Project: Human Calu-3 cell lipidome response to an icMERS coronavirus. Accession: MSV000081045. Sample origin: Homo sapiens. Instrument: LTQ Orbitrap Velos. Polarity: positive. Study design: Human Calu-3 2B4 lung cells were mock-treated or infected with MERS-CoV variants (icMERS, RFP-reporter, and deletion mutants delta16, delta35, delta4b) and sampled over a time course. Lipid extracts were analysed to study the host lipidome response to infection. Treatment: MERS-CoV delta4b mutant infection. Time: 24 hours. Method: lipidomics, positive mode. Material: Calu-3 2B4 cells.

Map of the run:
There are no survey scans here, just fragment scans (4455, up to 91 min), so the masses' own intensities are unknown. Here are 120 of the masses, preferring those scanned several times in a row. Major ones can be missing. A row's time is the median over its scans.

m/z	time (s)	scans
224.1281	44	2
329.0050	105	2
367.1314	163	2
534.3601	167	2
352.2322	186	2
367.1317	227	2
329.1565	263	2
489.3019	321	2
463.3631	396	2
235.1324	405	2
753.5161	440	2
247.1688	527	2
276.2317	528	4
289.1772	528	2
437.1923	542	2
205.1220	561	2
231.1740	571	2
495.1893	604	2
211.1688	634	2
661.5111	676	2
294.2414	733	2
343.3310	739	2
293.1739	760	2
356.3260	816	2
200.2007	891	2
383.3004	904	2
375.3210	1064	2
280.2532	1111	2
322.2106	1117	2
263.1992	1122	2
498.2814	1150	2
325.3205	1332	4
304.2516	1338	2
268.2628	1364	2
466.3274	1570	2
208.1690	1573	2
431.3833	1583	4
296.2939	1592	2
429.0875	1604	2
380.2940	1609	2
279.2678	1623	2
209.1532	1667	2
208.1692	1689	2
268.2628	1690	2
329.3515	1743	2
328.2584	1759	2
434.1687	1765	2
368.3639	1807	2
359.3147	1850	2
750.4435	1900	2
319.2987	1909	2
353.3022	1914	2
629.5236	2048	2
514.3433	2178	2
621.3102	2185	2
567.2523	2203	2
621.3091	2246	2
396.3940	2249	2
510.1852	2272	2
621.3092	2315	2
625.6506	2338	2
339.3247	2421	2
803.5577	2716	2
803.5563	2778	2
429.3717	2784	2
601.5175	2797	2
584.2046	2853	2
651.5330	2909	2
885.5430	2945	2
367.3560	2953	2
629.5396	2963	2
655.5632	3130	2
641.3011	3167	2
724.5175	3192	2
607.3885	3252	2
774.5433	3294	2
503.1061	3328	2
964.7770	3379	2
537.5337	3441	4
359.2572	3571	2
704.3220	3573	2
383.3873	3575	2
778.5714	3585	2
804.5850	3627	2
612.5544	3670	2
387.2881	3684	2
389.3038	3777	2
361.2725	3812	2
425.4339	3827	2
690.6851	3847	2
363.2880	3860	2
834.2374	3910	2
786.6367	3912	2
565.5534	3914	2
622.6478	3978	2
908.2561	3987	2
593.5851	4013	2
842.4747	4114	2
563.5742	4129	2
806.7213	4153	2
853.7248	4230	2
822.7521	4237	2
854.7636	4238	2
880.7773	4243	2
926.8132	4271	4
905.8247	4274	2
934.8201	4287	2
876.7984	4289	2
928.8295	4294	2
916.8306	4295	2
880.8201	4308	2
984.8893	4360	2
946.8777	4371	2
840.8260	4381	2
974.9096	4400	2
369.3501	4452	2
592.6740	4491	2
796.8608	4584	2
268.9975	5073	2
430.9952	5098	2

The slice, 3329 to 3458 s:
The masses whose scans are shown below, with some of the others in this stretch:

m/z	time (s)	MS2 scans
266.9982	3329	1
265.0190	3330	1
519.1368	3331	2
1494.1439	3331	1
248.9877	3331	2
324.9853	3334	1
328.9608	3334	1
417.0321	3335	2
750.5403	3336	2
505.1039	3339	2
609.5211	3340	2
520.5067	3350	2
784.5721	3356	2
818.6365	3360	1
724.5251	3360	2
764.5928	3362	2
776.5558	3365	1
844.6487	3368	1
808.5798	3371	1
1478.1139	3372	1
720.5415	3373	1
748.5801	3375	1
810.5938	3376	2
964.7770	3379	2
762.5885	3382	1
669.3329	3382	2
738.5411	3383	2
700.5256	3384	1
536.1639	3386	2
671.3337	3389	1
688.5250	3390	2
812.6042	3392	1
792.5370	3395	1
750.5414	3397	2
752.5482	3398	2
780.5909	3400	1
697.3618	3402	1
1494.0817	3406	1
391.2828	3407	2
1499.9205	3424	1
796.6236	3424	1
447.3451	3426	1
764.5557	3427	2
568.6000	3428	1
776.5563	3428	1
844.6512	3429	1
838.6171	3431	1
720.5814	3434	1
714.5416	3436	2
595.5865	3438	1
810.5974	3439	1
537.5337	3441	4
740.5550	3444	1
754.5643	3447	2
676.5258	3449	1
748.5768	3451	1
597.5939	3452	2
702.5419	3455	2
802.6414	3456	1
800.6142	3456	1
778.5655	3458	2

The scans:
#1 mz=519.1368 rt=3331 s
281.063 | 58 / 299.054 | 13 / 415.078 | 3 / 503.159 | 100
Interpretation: Likely siloxane background ion. This scan alone may not settle the call.

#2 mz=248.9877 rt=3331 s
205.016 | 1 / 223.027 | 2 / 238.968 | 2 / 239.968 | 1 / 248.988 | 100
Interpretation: Likely inorganic or metal-containing ion. This scan alone may not settle the call.

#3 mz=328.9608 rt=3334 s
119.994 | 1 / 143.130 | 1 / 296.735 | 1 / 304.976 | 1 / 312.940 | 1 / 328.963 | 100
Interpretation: Likely inorganic or metal-containing ion.

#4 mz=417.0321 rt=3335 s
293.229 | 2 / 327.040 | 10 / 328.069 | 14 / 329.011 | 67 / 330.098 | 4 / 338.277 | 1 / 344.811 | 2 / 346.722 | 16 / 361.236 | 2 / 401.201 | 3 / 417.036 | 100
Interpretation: Likely inorganic or metal-containing ion. This scan alone may not settle the call.

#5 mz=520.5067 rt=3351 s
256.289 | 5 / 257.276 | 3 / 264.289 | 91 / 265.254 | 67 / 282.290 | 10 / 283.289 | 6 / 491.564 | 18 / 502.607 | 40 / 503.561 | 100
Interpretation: Ion formula C34H66NO2+; adduct and structure open. This scan alone may not settle the call. Much of the strong signal is not assigned to this ion.

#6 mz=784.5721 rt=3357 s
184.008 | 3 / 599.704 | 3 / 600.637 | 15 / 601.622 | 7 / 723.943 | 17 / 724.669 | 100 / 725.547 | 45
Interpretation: Tentative composition C42H82NNaO8P+. What was isolated is the M+2 isotope of that ion.

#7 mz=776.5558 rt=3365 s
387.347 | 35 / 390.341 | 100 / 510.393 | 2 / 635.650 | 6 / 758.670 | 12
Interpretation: Tentative composition C45H79NO7P+.
Fragment ions: 387.347 C23H47O4+

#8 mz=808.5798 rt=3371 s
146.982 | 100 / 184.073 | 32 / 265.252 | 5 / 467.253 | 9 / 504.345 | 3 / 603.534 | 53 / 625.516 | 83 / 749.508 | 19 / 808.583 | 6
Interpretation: A weak lead: PC 36:2, C44H84NO8P, [M+Na]+. This scan alone may not settle the call.
Fragment ions: 146.982 C2H5NaO4P+ | 265.252 C18H33O+ | 467.253 C23H41NaO6P+ | 749.508 C41H75NaO8P+ | 808.583 C44H84NNaO8P+ precursor

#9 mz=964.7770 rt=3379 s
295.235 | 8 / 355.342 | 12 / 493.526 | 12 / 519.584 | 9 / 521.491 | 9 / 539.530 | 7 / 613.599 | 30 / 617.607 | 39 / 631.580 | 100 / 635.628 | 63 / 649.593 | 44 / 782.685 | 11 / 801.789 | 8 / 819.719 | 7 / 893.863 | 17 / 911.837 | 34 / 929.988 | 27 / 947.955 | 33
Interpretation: Tentative composition C57H106NO10+. This scan alone may not settle the call.

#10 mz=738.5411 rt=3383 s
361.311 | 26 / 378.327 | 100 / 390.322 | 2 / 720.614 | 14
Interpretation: Ion formula C42H77NO7P+; adduct and structure open. Likely class: Glycerophospholipids. This scan alone may not settle the call.

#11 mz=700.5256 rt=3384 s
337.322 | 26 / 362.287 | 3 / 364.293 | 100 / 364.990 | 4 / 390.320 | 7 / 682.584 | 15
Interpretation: Ion formula C39H75NO7P+; adduct and structure open. This scan alone may not settle the call. Much of the strong signal is not assigned to this ion.

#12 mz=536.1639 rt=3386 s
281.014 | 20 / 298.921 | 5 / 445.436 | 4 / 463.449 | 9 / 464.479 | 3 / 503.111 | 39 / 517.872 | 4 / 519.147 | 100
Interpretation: Likely siloxane background ion. This scan alone may not settle the call.

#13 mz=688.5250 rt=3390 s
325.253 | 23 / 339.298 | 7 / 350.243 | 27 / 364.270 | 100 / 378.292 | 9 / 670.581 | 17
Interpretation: Ion formula C38H75NO7P+; adduct and structure open. This scan alone may not settle the call.

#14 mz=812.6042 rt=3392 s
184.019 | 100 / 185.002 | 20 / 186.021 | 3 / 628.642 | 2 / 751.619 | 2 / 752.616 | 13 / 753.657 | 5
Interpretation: Tentative composition C46H85NO8P+. What was isolated is the M+2 isotope of that ion.

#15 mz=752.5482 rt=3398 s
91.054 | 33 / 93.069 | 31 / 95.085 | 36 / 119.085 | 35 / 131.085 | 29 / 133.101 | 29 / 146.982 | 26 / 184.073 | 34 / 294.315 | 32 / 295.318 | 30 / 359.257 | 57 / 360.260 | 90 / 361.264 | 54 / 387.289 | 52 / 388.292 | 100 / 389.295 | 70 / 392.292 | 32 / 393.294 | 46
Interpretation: Small ions: 133.101 C10H13+, 131.085 C10H11+, 119.085 C9H11+, 95.085 C7H11+, 93.069 C7H9+, 91.054 C7H7+. Commonly read as 91.054 (benzyl or tropylium), though other structures fit. No confident formula. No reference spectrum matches.

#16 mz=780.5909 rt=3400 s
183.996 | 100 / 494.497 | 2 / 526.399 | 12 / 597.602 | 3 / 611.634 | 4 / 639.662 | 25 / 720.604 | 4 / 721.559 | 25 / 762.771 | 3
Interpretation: Tentative composition C45H83NO7P+. This scan alone may not settle the call.

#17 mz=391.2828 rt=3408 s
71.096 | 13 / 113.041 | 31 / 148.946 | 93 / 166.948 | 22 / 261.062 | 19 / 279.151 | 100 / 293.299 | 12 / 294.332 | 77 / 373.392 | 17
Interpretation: Tentative composition C24H39O4+. This scan alone may not settle the call. Much of the strong signal is not assigned to this ion.

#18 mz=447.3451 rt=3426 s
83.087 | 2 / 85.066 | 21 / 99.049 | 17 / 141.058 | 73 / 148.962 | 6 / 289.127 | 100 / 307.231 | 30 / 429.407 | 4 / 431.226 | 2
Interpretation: Tentative composition C28H47O4+. This scan alone may not settle the call. Much of the strong signal is not assigned to this ion.

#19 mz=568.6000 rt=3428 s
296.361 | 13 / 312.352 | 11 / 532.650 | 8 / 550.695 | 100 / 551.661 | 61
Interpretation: Tentative composition C37H78NO2+. This scan alone may not settle the call.

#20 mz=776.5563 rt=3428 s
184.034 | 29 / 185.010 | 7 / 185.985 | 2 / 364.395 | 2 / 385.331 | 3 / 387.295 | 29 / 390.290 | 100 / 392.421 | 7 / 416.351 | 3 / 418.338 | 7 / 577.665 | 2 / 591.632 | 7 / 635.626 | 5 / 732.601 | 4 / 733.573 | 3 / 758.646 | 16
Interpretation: Tentative composition C45H79NO7P+.

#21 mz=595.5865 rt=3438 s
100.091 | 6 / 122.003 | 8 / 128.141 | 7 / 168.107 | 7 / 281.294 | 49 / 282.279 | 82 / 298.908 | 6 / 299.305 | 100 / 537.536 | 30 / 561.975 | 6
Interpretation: Ranked ion formulas (unconfirmed): C36H75N4O2+ 0.31. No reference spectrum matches.

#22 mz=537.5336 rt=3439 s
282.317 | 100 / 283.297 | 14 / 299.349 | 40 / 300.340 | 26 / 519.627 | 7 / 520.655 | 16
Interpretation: Tentative composition C34H69N2O2+. This scan alone may not settle the call.

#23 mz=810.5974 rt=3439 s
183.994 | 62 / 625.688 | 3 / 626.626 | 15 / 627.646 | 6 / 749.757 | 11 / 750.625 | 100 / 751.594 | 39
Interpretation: Tentative composition C46H85NO8P+.

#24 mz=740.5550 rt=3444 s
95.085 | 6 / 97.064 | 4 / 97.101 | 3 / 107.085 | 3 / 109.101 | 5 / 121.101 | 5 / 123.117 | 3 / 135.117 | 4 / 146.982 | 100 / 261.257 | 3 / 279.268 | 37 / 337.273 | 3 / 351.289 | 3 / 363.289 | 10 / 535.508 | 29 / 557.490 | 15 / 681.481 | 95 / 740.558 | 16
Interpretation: Ion C40H80NNaO7P+, likely [M+Na]+ of C40H80NO7P; structure open. Likely class: Glycerophospholipids.
Fragment ions: 95.085 C7H11+ | 109.101 C8H13+ | 121.101 C9H13+ | 135.117 C10H15+ | 146.982 C2H5NaO4P+ | 279.268 C19H35O+ | 363.289 C23H39O3+ | 535.508 C35H67O3+ | 681.481 C37H71NaO7P+ | 740.558 C40H80NNaO7P+ precursor

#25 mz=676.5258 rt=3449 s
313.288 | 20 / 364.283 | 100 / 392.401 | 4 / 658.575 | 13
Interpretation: A weak lead: PE O-32:1, C37H74NO7P, [M+H]+.
Fragment ions: 313.288 C23H37+ | 364.283 C22H38NO3+

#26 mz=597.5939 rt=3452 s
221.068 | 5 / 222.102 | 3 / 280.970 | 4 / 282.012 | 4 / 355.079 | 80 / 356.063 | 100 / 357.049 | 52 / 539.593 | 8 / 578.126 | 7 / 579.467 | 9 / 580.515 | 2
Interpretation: Likely siloxane background ion. This scan alone may not settle the call.

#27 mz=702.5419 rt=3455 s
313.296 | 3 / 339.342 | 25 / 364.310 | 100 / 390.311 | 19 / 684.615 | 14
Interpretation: Tentative composition C39H77NO7P+. This scan alone may not settle the call.
Fragment ions: 390.311 C25H42O3+•

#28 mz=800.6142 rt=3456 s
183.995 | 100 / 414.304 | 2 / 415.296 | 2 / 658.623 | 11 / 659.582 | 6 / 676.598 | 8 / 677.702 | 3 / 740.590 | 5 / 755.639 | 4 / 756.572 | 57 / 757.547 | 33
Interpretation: Tentative composition C45H87NO8P+. This scan alone may not settle the call.

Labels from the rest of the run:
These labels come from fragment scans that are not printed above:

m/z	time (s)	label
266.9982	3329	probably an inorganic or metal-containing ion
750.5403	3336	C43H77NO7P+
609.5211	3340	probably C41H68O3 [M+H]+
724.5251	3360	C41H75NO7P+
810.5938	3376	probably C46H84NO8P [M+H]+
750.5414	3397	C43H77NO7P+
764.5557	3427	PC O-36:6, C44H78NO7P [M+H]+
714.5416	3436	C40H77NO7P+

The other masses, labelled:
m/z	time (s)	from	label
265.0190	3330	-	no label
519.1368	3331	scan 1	probably a siloxane background ion
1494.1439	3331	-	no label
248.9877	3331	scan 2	probably an inorganic or metal-containing ion
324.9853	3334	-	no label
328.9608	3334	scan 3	probably an inorganic or metal-containing ion
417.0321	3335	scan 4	probably an inorganic or metal-containing ion
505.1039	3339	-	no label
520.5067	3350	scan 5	probably C34H66NO2+ (the spectrum may be mixed)
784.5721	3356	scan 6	perhaps an isotope peak of C42H82NNaO8P+
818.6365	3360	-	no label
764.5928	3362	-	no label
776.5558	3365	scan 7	tentatively C45H79NO7P+
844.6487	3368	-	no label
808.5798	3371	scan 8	tentatively PC 36:2, C44H84NO8P [M+Na]+
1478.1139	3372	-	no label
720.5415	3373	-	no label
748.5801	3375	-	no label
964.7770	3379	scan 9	tentatively C57H106NO10+
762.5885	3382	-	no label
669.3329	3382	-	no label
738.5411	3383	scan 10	probably C42H77NO7P+
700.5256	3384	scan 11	probably C39H75NO7P+ (the spectrum may be mixed)
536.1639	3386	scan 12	probably a siloxane background ion
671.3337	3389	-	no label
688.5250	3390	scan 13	probably C38H75NO7P+
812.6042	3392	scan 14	perhaps an isotope peak of C46H85NO8P+
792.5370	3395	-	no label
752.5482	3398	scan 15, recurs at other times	no label (perhaps background, or a peak's tail)
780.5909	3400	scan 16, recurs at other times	tentatively C45H83NO7P+ (perhaps background, or a peak's tail)
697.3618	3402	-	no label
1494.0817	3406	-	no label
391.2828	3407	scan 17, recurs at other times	tentatively C24H39O4+ (the spectrum may be mixed) (perhaps background, or a peak's tail)
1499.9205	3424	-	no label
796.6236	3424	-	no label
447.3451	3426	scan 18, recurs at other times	tentatively C28H47O4+ (the spectrum may be mixed) (perhaps background, or a peak's tail)
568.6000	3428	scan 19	tentatively C37H78NO2+
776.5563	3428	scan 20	tentatively C45H79NO7P+
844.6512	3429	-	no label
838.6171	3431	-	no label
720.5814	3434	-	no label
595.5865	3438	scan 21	no label
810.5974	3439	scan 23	tentatively C46H85NO8P+
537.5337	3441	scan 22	tentatively C34H69N2O2+
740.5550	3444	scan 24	probably C40H80NO7P [M+Na]+
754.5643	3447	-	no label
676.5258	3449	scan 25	tentatively PE O-32:1, C37H74NO7P [M+H]+
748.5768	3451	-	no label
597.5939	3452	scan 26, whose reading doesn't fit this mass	no label
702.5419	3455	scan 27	tentatively C39H77NO7P+
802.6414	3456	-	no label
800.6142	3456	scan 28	tentatively C45H87NO8P+
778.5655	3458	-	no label